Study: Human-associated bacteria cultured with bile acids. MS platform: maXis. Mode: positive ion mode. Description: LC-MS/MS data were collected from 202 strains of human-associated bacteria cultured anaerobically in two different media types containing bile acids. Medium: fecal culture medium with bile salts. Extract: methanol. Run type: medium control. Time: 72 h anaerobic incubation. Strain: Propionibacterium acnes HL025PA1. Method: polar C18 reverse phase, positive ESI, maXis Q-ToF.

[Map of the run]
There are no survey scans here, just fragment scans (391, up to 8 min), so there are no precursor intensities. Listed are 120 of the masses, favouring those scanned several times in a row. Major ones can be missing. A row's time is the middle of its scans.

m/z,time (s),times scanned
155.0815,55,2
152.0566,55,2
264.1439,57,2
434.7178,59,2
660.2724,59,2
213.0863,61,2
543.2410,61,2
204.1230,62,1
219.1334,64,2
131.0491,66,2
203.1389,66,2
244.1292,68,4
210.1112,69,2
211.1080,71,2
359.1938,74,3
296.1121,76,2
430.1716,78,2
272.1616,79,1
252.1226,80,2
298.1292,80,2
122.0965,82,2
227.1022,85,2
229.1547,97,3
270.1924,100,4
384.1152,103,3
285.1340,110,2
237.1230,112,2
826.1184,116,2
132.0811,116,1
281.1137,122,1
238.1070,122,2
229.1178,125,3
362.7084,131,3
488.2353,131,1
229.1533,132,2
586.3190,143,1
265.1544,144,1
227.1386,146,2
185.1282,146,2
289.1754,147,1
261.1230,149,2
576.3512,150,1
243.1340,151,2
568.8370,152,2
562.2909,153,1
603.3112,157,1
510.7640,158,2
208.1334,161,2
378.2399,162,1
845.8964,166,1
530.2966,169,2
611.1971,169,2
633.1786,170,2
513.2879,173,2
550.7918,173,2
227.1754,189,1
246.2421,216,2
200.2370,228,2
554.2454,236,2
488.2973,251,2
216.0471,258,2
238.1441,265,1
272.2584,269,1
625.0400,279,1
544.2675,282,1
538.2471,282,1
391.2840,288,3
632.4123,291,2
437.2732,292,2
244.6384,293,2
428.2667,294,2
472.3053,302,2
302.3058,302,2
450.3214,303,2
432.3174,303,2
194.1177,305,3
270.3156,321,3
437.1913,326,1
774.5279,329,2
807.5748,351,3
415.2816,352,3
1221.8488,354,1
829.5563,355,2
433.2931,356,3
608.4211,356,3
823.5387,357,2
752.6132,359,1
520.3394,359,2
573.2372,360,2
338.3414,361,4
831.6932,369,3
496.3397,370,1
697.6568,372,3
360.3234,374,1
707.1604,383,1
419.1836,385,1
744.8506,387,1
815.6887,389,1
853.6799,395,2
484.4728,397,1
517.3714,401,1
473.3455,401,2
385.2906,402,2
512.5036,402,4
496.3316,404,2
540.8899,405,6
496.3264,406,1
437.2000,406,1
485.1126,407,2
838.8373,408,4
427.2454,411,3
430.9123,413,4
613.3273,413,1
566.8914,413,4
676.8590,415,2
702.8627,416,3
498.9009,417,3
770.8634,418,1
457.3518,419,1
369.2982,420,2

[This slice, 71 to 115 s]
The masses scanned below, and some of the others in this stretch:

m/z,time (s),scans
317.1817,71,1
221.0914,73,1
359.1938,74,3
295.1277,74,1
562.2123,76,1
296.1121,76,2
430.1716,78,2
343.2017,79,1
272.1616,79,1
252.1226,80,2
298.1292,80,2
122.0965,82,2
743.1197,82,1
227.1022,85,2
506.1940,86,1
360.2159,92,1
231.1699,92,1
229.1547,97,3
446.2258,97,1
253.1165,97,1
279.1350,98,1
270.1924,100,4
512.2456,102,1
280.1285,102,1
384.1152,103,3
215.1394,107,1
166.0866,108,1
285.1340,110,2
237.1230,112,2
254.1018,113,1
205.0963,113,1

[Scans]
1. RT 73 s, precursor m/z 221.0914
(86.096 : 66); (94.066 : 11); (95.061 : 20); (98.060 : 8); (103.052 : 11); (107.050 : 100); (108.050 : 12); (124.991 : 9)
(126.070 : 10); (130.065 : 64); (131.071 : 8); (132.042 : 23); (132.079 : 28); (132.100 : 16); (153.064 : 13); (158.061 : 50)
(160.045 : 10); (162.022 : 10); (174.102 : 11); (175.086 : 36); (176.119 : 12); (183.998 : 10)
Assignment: Composition C11H13N2O3+; not identified further. A better scan would help confirm this.

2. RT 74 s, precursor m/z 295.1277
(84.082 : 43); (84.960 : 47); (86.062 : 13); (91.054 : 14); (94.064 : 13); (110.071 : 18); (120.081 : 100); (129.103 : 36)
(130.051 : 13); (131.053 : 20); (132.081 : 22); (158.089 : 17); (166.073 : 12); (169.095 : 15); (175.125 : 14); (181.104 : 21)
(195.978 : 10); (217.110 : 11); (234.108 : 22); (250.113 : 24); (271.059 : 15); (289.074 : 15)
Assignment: Composition C14H19N2O5+; not identified further. A better scan would help confirm this.

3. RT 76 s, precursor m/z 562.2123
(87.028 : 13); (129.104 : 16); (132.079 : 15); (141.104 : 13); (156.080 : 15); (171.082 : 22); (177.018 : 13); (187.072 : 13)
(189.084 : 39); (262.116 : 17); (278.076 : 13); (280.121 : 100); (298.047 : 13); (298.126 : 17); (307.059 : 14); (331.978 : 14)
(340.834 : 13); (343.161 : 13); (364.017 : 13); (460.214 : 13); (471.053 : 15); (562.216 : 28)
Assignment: Ion formula probably C24H36NO14+. A better scan would help confirm this.

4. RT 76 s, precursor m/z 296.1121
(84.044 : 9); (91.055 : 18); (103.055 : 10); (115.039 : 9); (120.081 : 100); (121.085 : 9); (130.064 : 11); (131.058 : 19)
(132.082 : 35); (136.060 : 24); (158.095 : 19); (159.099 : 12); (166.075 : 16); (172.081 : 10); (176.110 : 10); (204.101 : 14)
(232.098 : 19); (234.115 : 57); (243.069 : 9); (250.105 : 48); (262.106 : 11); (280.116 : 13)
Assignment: Ion C14H18NO6+, likely [M+H]+ of C14H17NO6; structure open.

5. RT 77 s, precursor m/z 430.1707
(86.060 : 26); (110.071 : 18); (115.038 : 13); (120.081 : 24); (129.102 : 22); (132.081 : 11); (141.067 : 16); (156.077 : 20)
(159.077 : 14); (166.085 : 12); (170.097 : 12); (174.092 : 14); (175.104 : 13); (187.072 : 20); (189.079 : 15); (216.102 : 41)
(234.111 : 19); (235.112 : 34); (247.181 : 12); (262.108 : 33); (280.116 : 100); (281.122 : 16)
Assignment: Ion C19H28NO10+, likely [M+H]+ of C19H27NO10; structure open. A better scan would help confirm this.
Peak assignments:
- m/z 281.122 C11H21O8+ (loss of C8H7NO2)
- m/z 262.108 C14H16NO4+ (loss of C5H12O6)
- m/z 235.112 C17H15O+
- m/z 216.102 C13H14NO2+
- m/z 189.079 C11H11NO2+•
- m/z 174.092 C11H12NO+
- m/z 170.097 C12H12N+
- m/z 132.081 C9H10N+
- m/z 120.081 C8H10N+
- m/z 115.038 C5H7O3+
- m/z 86.060 C4H8NO+

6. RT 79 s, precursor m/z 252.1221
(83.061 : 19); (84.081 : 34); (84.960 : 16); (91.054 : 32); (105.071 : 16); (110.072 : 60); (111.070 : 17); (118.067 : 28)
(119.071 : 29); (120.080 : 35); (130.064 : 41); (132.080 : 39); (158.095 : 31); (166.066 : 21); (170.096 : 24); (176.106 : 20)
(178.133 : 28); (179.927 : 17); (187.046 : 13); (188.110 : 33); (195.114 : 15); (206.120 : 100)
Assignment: Ion formula probably C13H18NO4+. A better scan would help confirm this.

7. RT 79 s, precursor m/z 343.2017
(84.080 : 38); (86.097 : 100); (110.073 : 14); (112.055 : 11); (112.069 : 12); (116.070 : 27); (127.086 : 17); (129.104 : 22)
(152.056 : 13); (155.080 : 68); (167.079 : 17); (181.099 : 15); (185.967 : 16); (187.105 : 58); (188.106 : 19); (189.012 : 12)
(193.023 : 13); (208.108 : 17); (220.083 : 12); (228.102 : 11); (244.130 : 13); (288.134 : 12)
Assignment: Ion C20H27N2O3+, likely [M+H]+ of C20H26N2O3; structure open.

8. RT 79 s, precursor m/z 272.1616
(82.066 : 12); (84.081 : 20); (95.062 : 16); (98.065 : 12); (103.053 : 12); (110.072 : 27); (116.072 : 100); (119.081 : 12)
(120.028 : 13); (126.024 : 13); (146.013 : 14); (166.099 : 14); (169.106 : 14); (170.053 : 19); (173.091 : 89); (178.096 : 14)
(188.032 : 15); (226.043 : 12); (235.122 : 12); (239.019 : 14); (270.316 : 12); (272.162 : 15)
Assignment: Ion formula probably C12H22N3O4+. A better scan would help confirm this.

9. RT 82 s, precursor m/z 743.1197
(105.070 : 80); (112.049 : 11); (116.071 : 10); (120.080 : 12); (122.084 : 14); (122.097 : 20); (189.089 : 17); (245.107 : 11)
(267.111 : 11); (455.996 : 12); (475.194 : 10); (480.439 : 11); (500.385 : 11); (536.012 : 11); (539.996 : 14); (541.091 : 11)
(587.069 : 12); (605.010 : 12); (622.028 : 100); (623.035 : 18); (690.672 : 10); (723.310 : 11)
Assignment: By mass alone: 122.097 C8H12N+, 116.071 C5H10NO2+, 105.070 C8H9+. No formula scored well. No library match.

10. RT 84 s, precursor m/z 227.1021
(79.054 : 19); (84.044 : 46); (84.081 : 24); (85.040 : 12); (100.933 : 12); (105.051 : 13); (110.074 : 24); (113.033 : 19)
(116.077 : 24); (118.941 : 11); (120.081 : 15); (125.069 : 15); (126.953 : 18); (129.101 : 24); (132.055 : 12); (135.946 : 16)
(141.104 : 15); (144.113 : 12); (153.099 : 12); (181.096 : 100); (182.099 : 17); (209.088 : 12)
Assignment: Ion formula probably C10H15N2O4+.

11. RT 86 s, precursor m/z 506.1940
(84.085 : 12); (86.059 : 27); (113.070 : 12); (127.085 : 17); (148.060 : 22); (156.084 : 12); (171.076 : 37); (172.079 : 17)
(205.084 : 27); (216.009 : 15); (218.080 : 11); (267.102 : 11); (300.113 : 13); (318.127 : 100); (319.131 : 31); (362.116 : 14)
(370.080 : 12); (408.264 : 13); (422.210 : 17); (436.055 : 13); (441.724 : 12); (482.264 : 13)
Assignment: By mass alone: 171.076 C7H11N2O3+, 113.070 C5H9N2O+, 86.059 C4H8NO+. No formula scored well. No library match.

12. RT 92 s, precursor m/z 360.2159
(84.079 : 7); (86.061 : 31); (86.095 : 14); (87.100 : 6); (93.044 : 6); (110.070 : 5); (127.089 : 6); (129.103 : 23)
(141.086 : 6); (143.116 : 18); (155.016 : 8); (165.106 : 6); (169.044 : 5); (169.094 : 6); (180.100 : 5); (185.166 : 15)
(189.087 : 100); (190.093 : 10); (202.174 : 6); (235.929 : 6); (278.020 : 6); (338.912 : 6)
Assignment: Ion formula probably C21H30NO4+. A better scan would help confirm this. Some main peaks are unassigned, so the spectrum may be mixed.

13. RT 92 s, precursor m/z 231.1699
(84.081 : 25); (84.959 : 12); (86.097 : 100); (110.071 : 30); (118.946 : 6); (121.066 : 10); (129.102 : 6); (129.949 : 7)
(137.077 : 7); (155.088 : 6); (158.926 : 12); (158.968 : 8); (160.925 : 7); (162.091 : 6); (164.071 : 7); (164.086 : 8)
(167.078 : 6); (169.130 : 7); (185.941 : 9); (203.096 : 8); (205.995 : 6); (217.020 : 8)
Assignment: Ion C11H23N2O3+, likely [M+H]+ of C11H22N2O3; structure open. Likely class: Carboxylic acids and derivatives.
Peak assignments:
- m/z 129.102 C6H13N2O+ (loss of C5H10O2)
- m/z 86.097 C5H12N+ (loss of C6H11NO3)
- m/z 84.081 C5H10N+ (loss of C6H13NO3)

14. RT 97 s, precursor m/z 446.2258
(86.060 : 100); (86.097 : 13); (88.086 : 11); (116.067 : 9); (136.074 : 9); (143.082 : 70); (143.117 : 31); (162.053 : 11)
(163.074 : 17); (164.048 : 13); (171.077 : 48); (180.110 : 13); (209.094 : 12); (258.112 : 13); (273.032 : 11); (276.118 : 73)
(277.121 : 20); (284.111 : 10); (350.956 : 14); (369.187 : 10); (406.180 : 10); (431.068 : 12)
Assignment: Ion C18H32N5O8+, likely [M+H]+ of C18H31N5O8; structure open. A better scan would help confirm this.
Peak assignments:
- m/z 276.118 C10H18N3O6+ (loss of C8H14N2O2)
- m/z 273.032 C7H7N5O7+•
- m/z 258.112 C15H16NO3+
- m/z 209.094 C13H11N3+•
- m/z 171.077 C7H11N2O3+
- m/z 163.074 C8H9N3O+•
- m/z 143.117 C7H15N2O+
- m/z 143.082 C6H11N2O2+
- m/z 86.097 C5H12N+
- m/z 86.060 C4H8NO+

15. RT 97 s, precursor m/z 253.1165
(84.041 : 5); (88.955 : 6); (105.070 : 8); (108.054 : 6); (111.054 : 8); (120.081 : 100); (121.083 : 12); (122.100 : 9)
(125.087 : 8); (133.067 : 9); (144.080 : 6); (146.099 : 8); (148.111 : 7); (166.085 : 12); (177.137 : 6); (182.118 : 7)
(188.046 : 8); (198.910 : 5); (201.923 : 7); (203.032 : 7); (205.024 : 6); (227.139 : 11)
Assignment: By mass alone: 148.111 C10H14N+, 144.080 C10H10N+, 105.070 C8H9+. No formula scored well. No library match.

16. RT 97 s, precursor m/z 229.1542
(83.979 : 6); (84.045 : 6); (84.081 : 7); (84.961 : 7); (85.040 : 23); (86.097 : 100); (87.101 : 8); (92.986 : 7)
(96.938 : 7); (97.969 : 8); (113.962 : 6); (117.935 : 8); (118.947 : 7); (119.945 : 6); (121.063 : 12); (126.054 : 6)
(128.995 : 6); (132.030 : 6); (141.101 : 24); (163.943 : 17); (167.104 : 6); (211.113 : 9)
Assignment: Ion C11H21N2O3+, likely [M+H]+ of C11H20N2O3; structure open. Likely class: Carboxylic acids and derivatives.
Peak assignments:
- m/z 126.054 C6H8NO2+ (loss of C5H13NO)
- m/z 86.097 C5H12N+ (loss of C6H9NO3)
- m/z 85.040 C3H5N2O+ (loss of C8H16O2)
- m/z 84.081 C5H10N+ (loss of C6H11NO3)
- m/z 84.045 C4H6NO+ (loss of C7H15NO2)

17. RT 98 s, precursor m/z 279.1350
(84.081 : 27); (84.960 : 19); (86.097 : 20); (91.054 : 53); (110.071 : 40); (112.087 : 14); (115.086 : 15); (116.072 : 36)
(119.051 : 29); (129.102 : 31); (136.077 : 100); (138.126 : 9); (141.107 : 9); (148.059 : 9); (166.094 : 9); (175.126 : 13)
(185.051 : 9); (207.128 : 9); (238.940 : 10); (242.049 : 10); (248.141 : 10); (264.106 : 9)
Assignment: Composition C14H19N2O4+; not identified further. A better scan would help confirm this.

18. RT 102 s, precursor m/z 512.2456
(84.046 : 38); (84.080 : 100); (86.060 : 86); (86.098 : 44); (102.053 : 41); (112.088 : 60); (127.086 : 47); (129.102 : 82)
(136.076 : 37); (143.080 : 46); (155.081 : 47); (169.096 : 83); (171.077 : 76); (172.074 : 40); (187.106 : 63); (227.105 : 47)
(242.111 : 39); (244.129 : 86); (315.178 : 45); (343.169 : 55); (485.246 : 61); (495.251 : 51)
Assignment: By mass alone: 136.076 C8H10NO+, 129.102 C6H13N2O+, 86.060 C4H8NO+, 84.080 C5H10N+. No formula scored well. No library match.

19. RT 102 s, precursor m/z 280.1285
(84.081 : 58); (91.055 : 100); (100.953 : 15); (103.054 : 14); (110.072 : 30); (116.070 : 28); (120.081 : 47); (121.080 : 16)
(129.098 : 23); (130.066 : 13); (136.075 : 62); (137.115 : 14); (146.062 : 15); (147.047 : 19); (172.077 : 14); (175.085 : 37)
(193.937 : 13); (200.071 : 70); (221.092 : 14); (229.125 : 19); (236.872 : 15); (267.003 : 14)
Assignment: Tentatively asparaginyl-phenylalanine, NC(=O)CC(N)C(=O)NC(Cc1ccccc1)C(=O)O or a related isomer (C13H17N3O4, [M+H]+). A better scan would help confirm this.
Peak assignments:
- m/z 221.092 C11H13N2O3+ (loss of C2H5NO)
- m/z 200.071 C12H10NO2+
- m/z 136.075 C8H10NO+ (loss of C5H8N2O3)
- m/z 130.066 C9H8N+ (loss of C4H10N2O4)
- m/z 120.081 C8H10N+ (loss of C5H8N2O4)
- m/z 116.070 C5H10NO2+ (loss of C8H8N2O2)
- m/z 103.054 C8H7+ (loss of C5H11N3O4)
- m/z 91.055 C7H7+ (loss of C6H11N3O4)
- m/z 84.081 C5H10N+ (loss of C8H8N2O4)
Possible structures for C13H17N3O4 [M+H]+ (probability):
- asparaginyl-phenylalanine, NC(=O)CC(N)C(=O)NC(Cc1ccccc1)C(=O)O (0.22)
- NC(=O)C(Cc1ccccc1)NC(=O)C(N)CC(=O)O (0.07)
- Phe-Asn, NC(=O)CC(NC(=O)C(N)Cc1ccccc1)C(=O)O (0.03)
- not listed (0.68)

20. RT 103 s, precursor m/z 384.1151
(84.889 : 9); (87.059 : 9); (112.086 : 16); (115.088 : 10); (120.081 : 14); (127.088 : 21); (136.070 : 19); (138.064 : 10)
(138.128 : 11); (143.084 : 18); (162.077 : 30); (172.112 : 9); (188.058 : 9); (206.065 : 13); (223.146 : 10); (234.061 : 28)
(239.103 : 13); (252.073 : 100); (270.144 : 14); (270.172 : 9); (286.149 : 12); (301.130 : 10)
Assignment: Likely S-N6-succinyladenosine, O=C(O)CC(Nc1ncnc2c1ncn2C1OC(CO)C(O)C1O)C(=O)O or a close isomer (C14H17N5O8, [M+H]+).
Peak assignments:
- m/z 252.073 C9H10N5O4+ (loss of C5H8O4)
- m/z 239.103 C11H15N2O4+ (loss of C3H3N3O4)
- m/z 172.112 C12H14N+
- m/z 120.081 C8H10N+
- m/z 115.088 C5H11N2O+
Possible structures for C14H17N5O8 [M+H]+ (probability):
- S-N6-succinyladenosine, O=C(O)CC(Nc1ncnc2c1ncn2C1OC(CO)C(O)C1O)C(=O)O (0.47)
- not listed (0.53)

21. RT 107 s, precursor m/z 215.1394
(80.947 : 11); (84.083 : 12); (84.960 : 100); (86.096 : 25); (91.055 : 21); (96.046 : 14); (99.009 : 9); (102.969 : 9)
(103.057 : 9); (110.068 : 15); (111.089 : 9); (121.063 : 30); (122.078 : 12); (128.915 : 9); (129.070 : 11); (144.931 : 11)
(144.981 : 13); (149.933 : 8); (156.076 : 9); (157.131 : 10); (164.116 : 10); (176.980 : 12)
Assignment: Ion formula probably C10H19N2O3+. A better scan would help confirm this. Some main peaks are unassigned, so the spectrum may be mixed.

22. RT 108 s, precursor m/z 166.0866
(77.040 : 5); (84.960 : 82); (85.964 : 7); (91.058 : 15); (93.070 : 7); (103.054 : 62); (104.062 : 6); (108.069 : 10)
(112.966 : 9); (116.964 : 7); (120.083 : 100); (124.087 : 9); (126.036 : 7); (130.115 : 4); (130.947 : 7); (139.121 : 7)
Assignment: Ion formula probably C9H12NO2+. A better scan would help confirm this.

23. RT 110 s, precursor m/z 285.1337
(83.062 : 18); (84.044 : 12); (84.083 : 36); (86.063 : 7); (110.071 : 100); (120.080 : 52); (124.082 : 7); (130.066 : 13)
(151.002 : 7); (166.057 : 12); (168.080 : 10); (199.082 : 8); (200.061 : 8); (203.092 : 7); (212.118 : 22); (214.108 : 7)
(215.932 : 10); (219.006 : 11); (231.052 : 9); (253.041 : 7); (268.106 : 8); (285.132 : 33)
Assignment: Ion C15H17N4O2+, likely [M+H]+ of C15H16N4O2; structure open. A better scan would help confirm this.
Peak assignments:
- m/z 285.132 C15H17N4O2+ precursor
- m/z 212.118 C13H14N3+ (loss of C2H3NO2)
- m/z 203.092 C10H11N4O+ (loss of C5H6O)
- m/z 168.080 C12H10N+ (loss of C3H7N3O2)
- m/z 120.080 C8H10N+ (loss of C7H7N3O2)
- m/z 110.071 C5H8N3+ (loss of C10H9NO2)
- m/z 84.044 C4H6NO+
Possible structures for C15H16N4O2 [M+H]+ (probability):
- CYCLO(-HIS-PHE), O=C1NC(Cc2cnc[nH]2)C(=O)NC1Cc1ccccc1 (0.25)
- not listed (0.75)

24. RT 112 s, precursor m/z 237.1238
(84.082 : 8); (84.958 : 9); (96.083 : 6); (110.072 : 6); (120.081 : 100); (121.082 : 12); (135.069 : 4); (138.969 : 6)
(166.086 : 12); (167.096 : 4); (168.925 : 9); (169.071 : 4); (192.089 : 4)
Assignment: Ion C12H17N2O3+, likely [M+H]+ of C12H16N2O3; structure open. Likely class: Carboxylic acids and derivatives.
Peak assignments:
- m/z 166.086 C9H12NO2+ (loss of C3H5NO)
- m/z 120.081 C8H10N+ (loss of C4H7NO3)
- m/z 84.082 C5H10N+ (loss of C7H7NO3)
Possible structures for C12H16N2O3 [M+H]+ (probability):
- beta-Ala-Phe, NCCC(=O)NC(Cc1ccccc1)C(=O)O (0.20)
- Ala-phe, CC(N)C(=O)NC(Cc1ccccc1)C(=O)O (0.11)
- 2-(ethylcarbamoylamino)-3-phenylpropanoic acid, CCNC(=O)NC(Cc1ccccc1)C(=O)O (0.05)
- not listed (0.64)

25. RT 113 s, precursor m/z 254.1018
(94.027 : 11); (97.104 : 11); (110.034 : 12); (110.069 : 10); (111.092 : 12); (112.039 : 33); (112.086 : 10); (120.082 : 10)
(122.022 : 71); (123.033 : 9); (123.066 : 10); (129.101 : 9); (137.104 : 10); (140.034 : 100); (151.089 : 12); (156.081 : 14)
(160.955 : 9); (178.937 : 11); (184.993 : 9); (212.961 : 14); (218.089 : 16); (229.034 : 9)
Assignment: Ion C12H16NO5+, likely [M+H]+ of C12H15NO5; structure open.
Peak assignments:
- m/z 156.081 C11H10N+
- m/z 140.034 C6H6NO3+ (loss of C6H10O2)
- m/z 112.039 C5H6NO2+ (loss of C7H10O3)

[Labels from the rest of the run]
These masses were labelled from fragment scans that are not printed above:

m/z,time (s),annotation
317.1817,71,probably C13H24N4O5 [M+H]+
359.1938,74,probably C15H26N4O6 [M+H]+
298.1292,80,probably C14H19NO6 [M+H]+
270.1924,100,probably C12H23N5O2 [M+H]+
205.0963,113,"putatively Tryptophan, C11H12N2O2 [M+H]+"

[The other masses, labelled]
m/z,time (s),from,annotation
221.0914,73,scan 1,probably C11H13N2O3+
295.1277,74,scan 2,probably C14H19N2O5+
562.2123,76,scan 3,tentatively C24H36NO14+
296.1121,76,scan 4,probably C14H17NO6 [M+H]+
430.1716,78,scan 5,probably C19H27NO10 [M+H]+
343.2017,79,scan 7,probably C20H26N2O3 [M+H]+
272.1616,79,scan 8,tentatively C12H22N3O4+
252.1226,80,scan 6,tentatively C13H18NO4+
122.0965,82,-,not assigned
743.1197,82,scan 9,not assigned
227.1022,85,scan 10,tentatively C10H15N2O4+
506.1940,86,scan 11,not assigned
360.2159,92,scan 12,tentatively C21H30NO4+ (the spectrum may be mixed)
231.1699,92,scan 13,probably C11H22N2O3 [M+H]+
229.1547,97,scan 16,probably C11H20N2O3 [M+H]+
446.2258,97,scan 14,probably C18H31N5O8 [M+H]+
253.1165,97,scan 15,not assigned
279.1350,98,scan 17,probably C14H19N2O4+
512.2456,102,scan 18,not assigned
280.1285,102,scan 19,"tentatively asparaginyl-phenylalanine or an isomer, C13H17N3O4 [M+H]+"
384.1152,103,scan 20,"likely S-N6-succinyladenosine or an isomer, C14H17N5O8 [M+H]+"
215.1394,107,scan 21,tentatively C10H19N2O3+ (the spectrum may be mixed)
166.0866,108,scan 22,tentatively C9H12NO2+
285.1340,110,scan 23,probably C15H16N4O2 [M+H]+
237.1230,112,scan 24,probably C12H16N2O3 [M+H]+
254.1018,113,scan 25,probably C12H15NO5 [M+H]+